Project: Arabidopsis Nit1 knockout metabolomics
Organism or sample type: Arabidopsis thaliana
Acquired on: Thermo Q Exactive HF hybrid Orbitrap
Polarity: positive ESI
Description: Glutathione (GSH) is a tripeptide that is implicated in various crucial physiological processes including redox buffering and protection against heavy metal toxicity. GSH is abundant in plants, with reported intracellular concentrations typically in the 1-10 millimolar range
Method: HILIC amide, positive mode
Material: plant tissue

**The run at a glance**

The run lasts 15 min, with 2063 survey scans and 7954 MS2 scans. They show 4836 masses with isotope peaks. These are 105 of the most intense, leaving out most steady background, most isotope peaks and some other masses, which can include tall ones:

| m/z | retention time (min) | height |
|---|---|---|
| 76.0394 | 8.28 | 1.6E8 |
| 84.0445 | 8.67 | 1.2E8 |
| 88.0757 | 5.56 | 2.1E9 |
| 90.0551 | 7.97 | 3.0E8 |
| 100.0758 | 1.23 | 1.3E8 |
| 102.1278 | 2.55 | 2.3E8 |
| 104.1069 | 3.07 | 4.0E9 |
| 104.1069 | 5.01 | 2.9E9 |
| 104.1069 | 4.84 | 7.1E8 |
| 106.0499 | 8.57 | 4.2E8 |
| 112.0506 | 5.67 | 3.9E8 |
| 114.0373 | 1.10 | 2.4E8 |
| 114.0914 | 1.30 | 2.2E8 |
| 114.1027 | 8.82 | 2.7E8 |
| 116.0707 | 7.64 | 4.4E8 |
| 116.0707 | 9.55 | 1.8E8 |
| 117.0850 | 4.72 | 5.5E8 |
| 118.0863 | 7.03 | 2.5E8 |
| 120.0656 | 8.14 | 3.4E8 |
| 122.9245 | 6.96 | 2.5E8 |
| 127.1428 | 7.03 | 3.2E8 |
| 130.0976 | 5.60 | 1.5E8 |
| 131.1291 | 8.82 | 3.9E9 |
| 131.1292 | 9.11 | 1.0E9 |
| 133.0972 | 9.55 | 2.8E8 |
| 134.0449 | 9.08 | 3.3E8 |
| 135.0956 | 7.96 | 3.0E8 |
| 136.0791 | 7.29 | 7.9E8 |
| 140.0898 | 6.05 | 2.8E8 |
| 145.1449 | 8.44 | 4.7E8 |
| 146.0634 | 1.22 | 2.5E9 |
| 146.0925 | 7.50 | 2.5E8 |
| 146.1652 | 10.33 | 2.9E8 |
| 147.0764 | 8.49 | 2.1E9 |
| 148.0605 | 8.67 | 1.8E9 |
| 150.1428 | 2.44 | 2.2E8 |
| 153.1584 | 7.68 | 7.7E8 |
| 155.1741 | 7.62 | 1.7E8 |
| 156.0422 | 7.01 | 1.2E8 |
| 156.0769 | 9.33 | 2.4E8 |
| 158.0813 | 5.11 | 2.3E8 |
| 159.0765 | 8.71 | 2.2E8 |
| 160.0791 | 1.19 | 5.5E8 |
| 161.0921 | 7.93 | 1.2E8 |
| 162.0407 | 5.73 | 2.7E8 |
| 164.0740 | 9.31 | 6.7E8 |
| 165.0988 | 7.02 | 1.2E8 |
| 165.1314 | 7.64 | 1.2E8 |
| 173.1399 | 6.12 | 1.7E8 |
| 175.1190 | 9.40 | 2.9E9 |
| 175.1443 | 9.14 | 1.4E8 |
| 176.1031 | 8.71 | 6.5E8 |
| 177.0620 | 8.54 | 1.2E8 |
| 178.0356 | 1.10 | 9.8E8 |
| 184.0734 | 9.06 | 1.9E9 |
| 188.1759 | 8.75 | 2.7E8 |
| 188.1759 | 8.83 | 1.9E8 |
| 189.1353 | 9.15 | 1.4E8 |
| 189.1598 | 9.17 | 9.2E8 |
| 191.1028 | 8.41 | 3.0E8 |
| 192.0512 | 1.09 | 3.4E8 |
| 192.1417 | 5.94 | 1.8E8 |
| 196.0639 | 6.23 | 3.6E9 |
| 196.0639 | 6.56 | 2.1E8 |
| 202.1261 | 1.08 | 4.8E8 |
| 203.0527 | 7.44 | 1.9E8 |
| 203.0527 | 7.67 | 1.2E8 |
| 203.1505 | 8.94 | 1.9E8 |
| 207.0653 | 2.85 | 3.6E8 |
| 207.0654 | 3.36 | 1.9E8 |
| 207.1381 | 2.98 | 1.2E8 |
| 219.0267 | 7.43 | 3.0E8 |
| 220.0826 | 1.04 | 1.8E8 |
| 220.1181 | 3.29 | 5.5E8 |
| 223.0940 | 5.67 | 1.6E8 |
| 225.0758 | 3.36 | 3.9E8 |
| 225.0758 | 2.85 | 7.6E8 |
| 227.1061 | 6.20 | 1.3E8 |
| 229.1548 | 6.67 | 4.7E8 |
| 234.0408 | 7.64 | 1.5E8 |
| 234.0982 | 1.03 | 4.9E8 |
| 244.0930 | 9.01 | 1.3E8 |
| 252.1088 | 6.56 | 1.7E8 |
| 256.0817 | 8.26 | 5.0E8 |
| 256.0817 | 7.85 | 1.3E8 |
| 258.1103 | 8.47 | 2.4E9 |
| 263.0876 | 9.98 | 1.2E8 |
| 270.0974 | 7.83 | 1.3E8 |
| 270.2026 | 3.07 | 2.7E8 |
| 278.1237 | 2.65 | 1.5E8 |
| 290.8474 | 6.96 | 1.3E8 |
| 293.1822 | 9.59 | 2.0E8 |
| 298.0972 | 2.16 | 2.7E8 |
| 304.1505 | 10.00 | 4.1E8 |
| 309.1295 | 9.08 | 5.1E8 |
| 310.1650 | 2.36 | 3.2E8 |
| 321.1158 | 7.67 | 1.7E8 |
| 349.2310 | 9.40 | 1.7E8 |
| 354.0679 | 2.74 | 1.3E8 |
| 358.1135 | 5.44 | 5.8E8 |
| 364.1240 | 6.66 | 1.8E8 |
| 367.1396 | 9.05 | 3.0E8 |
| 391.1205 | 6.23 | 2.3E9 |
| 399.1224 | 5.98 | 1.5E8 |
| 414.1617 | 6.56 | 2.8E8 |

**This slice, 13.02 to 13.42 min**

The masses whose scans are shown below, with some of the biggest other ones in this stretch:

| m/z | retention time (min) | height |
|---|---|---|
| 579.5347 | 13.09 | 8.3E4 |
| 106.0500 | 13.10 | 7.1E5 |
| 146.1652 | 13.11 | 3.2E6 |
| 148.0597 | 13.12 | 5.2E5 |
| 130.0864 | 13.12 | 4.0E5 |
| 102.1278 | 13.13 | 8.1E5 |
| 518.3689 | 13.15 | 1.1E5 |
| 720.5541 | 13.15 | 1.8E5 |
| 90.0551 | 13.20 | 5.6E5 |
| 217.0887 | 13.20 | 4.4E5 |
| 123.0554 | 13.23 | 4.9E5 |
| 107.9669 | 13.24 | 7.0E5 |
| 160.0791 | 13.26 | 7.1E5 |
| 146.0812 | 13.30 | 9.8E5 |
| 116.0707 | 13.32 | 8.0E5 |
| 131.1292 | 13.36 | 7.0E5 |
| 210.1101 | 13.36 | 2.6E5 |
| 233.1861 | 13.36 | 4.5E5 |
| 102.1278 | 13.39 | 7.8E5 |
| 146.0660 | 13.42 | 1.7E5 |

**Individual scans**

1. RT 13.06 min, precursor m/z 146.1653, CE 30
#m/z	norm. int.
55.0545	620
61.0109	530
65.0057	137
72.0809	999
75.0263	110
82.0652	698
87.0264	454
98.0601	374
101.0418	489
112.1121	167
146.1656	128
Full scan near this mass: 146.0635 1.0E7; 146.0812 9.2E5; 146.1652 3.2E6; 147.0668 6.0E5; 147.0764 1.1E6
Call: Tentatively spermidine, NCCCCNCCCN (C7H19N3, [M+H]+). Much of the strong signal is not assigned to this ion. The spectrum may be mixed.

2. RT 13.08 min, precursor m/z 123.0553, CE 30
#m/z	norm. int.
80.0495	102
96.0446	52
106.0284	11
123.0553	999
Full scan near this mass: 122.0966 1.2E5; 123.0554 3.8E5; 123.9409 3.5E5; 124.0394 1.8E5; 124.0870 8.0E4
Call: [M+H]+ of C6H6N2O, probably Nicotinamide, NC(=O)c1cccnc1. Estimated probability 0.75. Class: Pyridines and derivatives.
Possible structures for C6H6N2O [M+H]+ (probability):
Nicotinamide, NC(=O)c1cccnc1 0.75
not listed 0.25
Annotated peaks:
80.0495 C5H6N+
96.0446 C5H6NO+
106.0284 C6H4NO+
123.0553 C6H7N2O+ (precursor)

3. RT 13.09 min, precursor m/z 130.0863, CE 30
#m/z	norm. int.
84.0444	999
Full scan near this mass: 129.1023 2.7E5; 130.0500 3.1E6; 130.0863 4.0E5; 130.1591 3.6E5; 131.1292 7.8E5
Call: Tentatively Pipecolic acid, O=C(O)C1CCCCN1 (C6H11NO2, [M+H]+). Estimated probability 0.64. The spectrum may be mixed.
Possible structures for C6H11NO2 [M+H]+ (probability):
Pipecolic acid, O=C(O)C1CCCCN1 0.64
not listed 0.36
Annotated peaks:
84.0444 C4H6NO+

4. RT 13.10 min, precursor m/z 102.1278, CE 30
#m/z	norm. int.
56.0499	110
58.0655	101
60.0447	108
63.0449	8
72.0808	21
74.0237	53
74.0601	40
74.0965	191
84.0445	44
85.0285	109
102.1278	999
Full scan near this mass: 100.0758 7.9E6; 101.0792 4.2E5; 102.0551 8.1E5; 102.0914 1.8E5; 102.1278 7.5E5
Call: Tentatively Triethylamine, CCN(CC)CC (C6H15N, [M+H]+). The spectrum may be mixed.

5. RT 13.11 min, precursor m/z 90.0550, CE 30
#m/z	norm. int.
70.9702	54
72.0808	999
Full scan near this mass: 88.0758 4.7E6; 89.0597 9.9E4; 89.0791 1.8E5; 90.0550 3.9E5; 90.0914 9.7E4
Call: The ion is C3H8NO2+. This scan alone may not settle the call. Much of the strong signal is not assigned to this ion.

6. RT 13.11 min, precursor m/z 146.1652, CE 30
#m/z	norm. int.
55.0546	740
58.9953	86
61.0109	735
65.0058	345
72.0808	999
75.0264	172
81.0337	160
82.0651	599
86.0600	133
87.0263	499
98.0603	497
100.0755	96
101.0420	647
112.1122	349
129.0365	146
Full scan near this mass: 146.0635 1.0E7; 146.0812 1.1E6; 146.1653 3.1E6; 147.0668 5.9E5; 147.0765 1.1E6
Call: Tentatively spermidine, NCCCCNCCCN (C7H19N3, [M+H]+). Much of the strong signal is not assigned to this ion. The spectrum may be mixed.

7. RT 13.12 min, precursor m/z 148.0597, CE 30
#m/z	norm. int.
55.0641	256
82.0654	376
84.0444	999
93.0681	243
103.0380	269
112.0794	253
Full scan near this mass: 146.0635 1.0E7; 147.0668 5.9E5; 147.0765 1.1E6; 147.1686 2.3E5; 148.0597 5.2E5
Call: Precursor loses CH3NO to 103.0380, CH2O2 + H2O to 84.0444. Fragments with one fitting formula: 84.0444 C4H6NO+, 82.0654 C5H8N+. No formula scored well. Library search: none.

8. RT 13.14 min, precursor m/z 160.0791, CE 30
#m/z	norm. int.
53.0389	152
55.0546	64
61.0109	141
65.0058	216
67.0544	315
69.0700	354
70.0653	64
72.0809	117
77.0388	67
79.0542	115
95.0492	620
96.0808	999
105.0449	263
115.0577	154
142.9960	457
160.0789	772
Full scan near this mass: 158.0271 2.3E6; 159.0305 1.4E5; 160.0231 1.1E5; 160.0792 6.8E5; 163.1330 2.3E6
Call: Tentatively 6-methylsulfinylhexanenitrile, C[S+]([O-])CCCCCC#N (C7H13NOS, [M+H]+). Estimated probability 0.52.
Possible structures for C7H13NOS [M+H]+ (probability):
6-methylsulfinylhexanenitrile, C[S+]([O-])CCCCCC#N 0.52
6-(methylthio)hexanenitrile oxide, CSCCCCCC#[N+][O-] 0.07
not listed 0.41
Annotated peaks:
53.0389 C4H5+
55.0546 C4H7+
61.0109 C2H5S+
65.0058 CH5OS+
67.0544 C5H7+
69.0700 C5H9+
70.0653 C4H8N+
72.0809 C4H10N+
77.0388 C6H5+
79.0542 C6H7+
95.0492 C6H7O+
96.0808 C6H10N+
115.0577 C6H11S+
160.0789 C7H14NOS+ (precursor)

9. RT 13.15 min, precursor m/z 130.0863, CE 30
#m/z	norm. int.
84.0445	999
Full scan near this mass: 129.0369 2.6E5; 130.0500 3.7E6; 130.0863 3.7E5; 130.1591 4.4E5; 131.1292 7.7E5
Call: Tentatively Pipecolic acid, O=C(O)C1CCCCN1 (C6H11NO2, [M+H]+). Estimated probability 0.65. The spectrum may be mixed.
Possible structures for C6H11NO2 [M+H]+ (probability):
Pipecolic acid, O=C(O)C1CCCCN1 0.65
not listed 0.35
Annotated peaks:
84.0445 C4H6NO+

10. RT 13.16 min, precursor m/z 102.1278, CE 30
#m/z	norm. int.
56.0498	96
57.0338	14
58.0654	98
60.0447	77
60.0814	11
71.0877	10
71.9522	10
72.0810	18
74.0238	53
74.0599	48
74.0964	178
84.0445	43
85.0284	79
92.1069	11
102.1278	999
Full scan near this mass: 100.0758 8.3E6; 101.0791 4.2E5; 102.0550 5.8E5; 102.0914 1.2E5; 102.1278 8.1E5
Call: Tentatively Triethylamine, CCN(CC)CC (C6H15N, [M+H]+).

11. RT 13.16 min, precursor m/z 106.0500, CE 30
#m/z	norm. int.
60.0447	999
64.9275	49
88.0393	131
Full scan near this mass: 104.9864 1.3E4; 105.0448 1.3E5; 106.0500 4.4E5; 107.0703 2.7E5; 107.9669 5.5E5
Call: Tentatively SERINE, NC(CO)C(=O)O (C3H7NO3, [M+H]+). Estimated probability 0.62. Class: Carboxylic acids and derivatives.
Possible structures for C3H7NO3 [M+H]+ (probability):
SERINE, NC(CO)C(=O)O 0.62
not listed 0.38
Annotated peaks:
60.0447 C2H6NO+
88.0393 C3H6NO2+

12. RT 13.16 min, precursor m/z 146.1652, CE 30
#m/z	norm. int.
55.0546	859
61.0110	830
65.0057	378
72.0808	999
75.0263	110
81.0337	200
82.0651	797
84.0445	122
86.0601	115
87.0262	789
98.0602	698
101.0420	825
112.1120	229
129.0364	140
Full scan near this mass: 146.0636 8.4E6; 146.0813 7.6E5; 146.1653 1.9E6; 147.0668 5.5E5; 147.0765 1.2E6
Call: Tentatively spermidine, NCCCCNCCCN (C7H19N3, [M+H]+). Much of the strong signal is not assigned to this ion. The spectrum may be mixed.

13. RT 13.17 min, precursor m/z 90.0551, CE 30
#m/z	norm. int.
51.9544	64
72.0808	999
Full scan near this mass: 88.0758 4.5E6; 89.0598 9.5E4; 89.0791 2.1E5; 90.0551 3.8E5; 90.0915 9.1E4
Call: The ion is C3H8NO2+. This scan alone may not settle the call. Much of the strong signal is not assigned to this ion.

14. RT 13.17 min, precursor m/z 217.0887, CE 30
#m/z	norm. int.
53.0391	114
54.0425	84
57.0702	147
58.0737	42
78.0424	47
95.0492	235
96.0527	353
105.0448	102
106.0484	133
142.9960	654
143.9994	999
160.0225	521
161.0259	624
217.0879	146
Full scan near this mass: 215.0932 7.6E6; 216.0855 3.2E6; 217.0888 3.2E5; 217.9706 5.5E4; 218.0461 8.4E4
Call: Reads as magnesium adduct ion (MgC4H16N3O4Na+). Estimated probability 0.55.

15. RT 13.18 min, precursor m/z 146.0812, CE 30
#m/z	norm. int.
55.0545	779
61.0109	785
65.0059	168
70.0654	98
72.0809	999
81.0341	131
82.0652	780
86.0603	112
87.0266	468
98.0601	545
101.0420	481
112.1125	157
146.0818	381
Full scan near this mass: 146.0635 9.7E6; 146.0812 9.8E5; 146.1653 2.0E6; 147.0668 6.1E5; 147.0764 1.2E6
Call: Tentatively N-Isobutyrylglycine, CC(C)C(=O)NCC(=O)O or a related isomer (C6H11NO3, [M+H]+). Estimated probability 0.64. The spectrum may be mixed.
Possible structures for C6H11NO3 [M+H]+ (probability):
N-Isobutyrylglycine, CC(C)C(=O)NCC(=O)O 0.26
O=C(O)C1CCC(O)CN1 0.04
not listed 0.70
Annotated peaks:
55.0545 C4H7+
70.0654 C4H8N+
72.0809 C4H10N+
81.0341 C5H5O+
82.0652 C5H8N+
86.0603 C4H8NO+
98.0601 C5H8NO+
146.0818 C6H12NO3+ (precursor)

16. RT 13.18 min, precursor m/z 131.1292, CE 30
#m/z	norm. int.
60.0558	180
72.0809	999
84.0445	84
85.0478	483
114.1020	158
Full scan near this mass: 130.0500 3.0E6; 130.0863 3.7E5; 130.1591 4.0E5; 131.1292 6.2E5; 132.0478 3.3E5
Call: Tentatively Agmatine, N=C(N)NCCCCN (C5H14N4, [M+H]+). Estimated probability 0.69. Class: Organonitrogen compounds.
Possible structures for C5H14N4 [M+H]+ (probability):
Agmatine, N=C(N)NCCCCN 0.69
not listed 0.31
Annotated peaks:
72.0809 C4H10N+
114.1020 C5H12N3+

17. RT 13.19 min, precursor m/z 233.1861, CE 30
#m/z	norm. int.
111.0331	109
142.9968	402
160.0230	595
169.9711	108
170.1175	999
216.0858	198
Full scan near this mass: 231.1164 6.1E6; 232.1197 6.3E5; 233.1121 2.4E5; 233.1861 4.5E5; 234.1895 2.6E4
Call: Best ion formula, uncertain: C11H25N2O3+. Much of the strong signal is not assigned to this ion.

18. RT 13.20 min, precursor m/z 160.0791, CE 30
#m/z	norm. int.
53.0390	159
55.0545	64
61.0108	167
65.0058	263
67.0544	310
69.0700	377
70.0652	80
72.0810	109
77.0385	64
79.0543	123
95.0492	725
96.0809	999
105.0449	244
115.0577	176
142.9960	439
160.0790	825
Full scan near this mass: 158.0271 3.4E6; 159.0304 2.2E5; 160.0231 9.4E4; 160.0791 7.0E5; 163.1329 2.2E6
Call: Tentatively 6-methylsulfinylhexanenitrile, C[S+]([O-])CCCCCC#N (C7H13NOS, [M+H]+). Estimated probability 0.52.
Possible structures for C7H13NOS [M+H]+ (probability):
6-methylsulfinylhexanenitrile, C[S+]([O-])CCCCCC#N 0.52
6-(methylthio)hexanenitrile oxide, CSCCCCCC#[N+][O-] 0.07
not listed 0.41
Annotated peaks:
53.0390 C4H5+
55.0545 C4H7+
61.0108 C2H5S+
65.0058 CH5OS+
67.0544 C5H7+
69.0700 C5H9+
70.0652 C4H8N+
72.0810 C4H10N+
77.0385 C6H5+
79.0543 C6H7+
95.0492 C6H7O+
96.0809 C6H10N+
115.0577 C6H11S+
160.0790 C7H14NOS+ (precursor)

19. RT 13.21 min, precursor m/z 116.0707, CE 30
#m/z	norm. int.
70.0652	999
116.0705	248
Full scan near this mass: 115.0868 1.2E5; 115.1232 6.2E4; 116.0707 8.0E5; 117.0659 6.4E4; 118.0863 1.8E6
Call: C5H10NO2+; most likely C5H9NO2 as [M+H]+. No structure assigned. This scan alone may not settle the call. Estimated probability 0.73.
Possible structures for C5H9NO2 [M+H]+ (probability):
Proline, O=C(O)C1CCCN1 0.32
not listed 0.68
Annotated peaks:
70.0652 C4H8N+
116.0705 C5H10NO2+ (precursor)

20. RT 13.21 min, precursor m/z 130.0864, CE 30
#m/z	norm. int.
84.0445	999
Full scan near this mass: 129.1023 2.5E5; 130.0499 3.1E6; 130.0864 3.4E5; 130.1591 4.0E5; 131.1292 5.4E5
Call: Tentatively Pipecolic acid, O=C(O)C1CCCCN1 (C6H11NO2, [M+H]+). Estimated probability 0.65. The spectrum may be mixed.
Possible structures for C6H11NO2 [M+H]+ (probability):
Pipecolic acid, O=C(O)C1CCCCN1 0.65
not listed 0.35
Annotated peaks:
84.0445 C4H6NO+

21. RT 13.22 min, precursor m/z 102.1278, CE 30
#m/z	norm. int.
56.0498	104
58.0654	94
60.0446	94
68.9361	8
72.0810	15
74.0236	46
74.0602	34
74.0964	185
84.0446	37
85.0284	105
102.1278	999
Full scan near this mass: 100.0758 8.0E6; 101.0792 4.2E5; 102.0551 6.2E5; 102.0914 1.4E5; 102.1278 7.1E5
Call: Tentatively Triethylamine, CCN(CC)CC (C6H15N, [M+H]+). The spectrum may be mixed.

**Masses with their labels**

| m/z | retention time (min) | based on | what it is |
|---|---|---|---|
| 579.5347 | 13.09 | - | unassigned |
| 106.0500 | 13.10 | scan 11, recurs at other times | tentatively SERINE, C3H7NO3 [M+H]+ (perhaps background, or a peak's tail) |
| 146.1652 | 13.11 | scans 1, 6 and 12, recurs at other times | tentatively spermidine, C7H19N3 [M+H]+ (the spectrum may be mixed) (perhaps background, or a peak's tail) |
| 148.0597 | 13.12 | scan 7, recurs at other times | unassigned (perhaps background, or a peak's tail) |
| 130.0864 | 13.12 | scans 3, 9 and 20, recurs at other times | tentatively Pipecolic acid, C6H11NO2 [M+H]+ (the spectrum may be mixed) (perhaps background, or a peak's tail) |
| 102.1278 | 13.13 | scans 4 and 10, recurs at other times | tentatively Triethylamine, C6H15N [M+H]+ (the spectrum may be mixed), usually a lab contaminant (perhaps background, or a peak's tail) |
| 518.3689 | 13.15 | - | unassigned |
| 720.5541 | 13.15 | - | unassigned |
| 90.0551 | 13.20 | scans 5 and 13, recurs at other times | probably C3H8NO2+ (the spectrum may be mixed) (perhaps background, or a peak's tail) |
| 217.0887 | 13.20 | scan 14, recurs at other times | probably a magnesium adduct ion (perhaps background, or a peak's tail) |
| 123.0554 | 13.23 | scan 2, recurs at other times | likely Nicotinamide, C6H6N2O [M+H]+ (perhaps background, or a peak's tail) |
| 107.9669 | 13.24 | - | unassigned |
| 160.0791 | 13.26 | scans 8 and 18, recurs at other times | tentatively 6-methylsulfinylhexanenitrile, C7H13NOS [M+H]+ (perhaps background, or a peak's tail) |
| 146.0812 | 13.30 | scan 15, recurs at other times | tentatively N-Isobutyrylglycine or an isomer, C6H11NO3 [M+H]+ (the spectrum may be mixed) (perhaps background, or a peak's tail) |
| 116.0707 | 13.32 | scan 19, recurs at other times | probably C5H9NO2 [M+H]+ (perhaps background, or a peak's tail) |
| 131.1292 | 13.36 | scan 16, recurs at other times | tentatively Agmatine, C5H14N4 [M+H]+ (perhaps background, or a peak's tail) |
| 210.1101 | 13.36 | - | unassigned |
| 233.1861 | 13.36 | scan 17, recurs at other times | tentatively C11H25N2O3+ (the spectrum may be mixed) (perhaps background, or a peak's tail) |
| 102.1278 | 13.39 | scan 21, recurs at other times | tentatively Triethylamine, C6H15N [M+H]+ (the spectrum may be mixed), usually a lab contaminant (perhaps background, or a peak's tail) |
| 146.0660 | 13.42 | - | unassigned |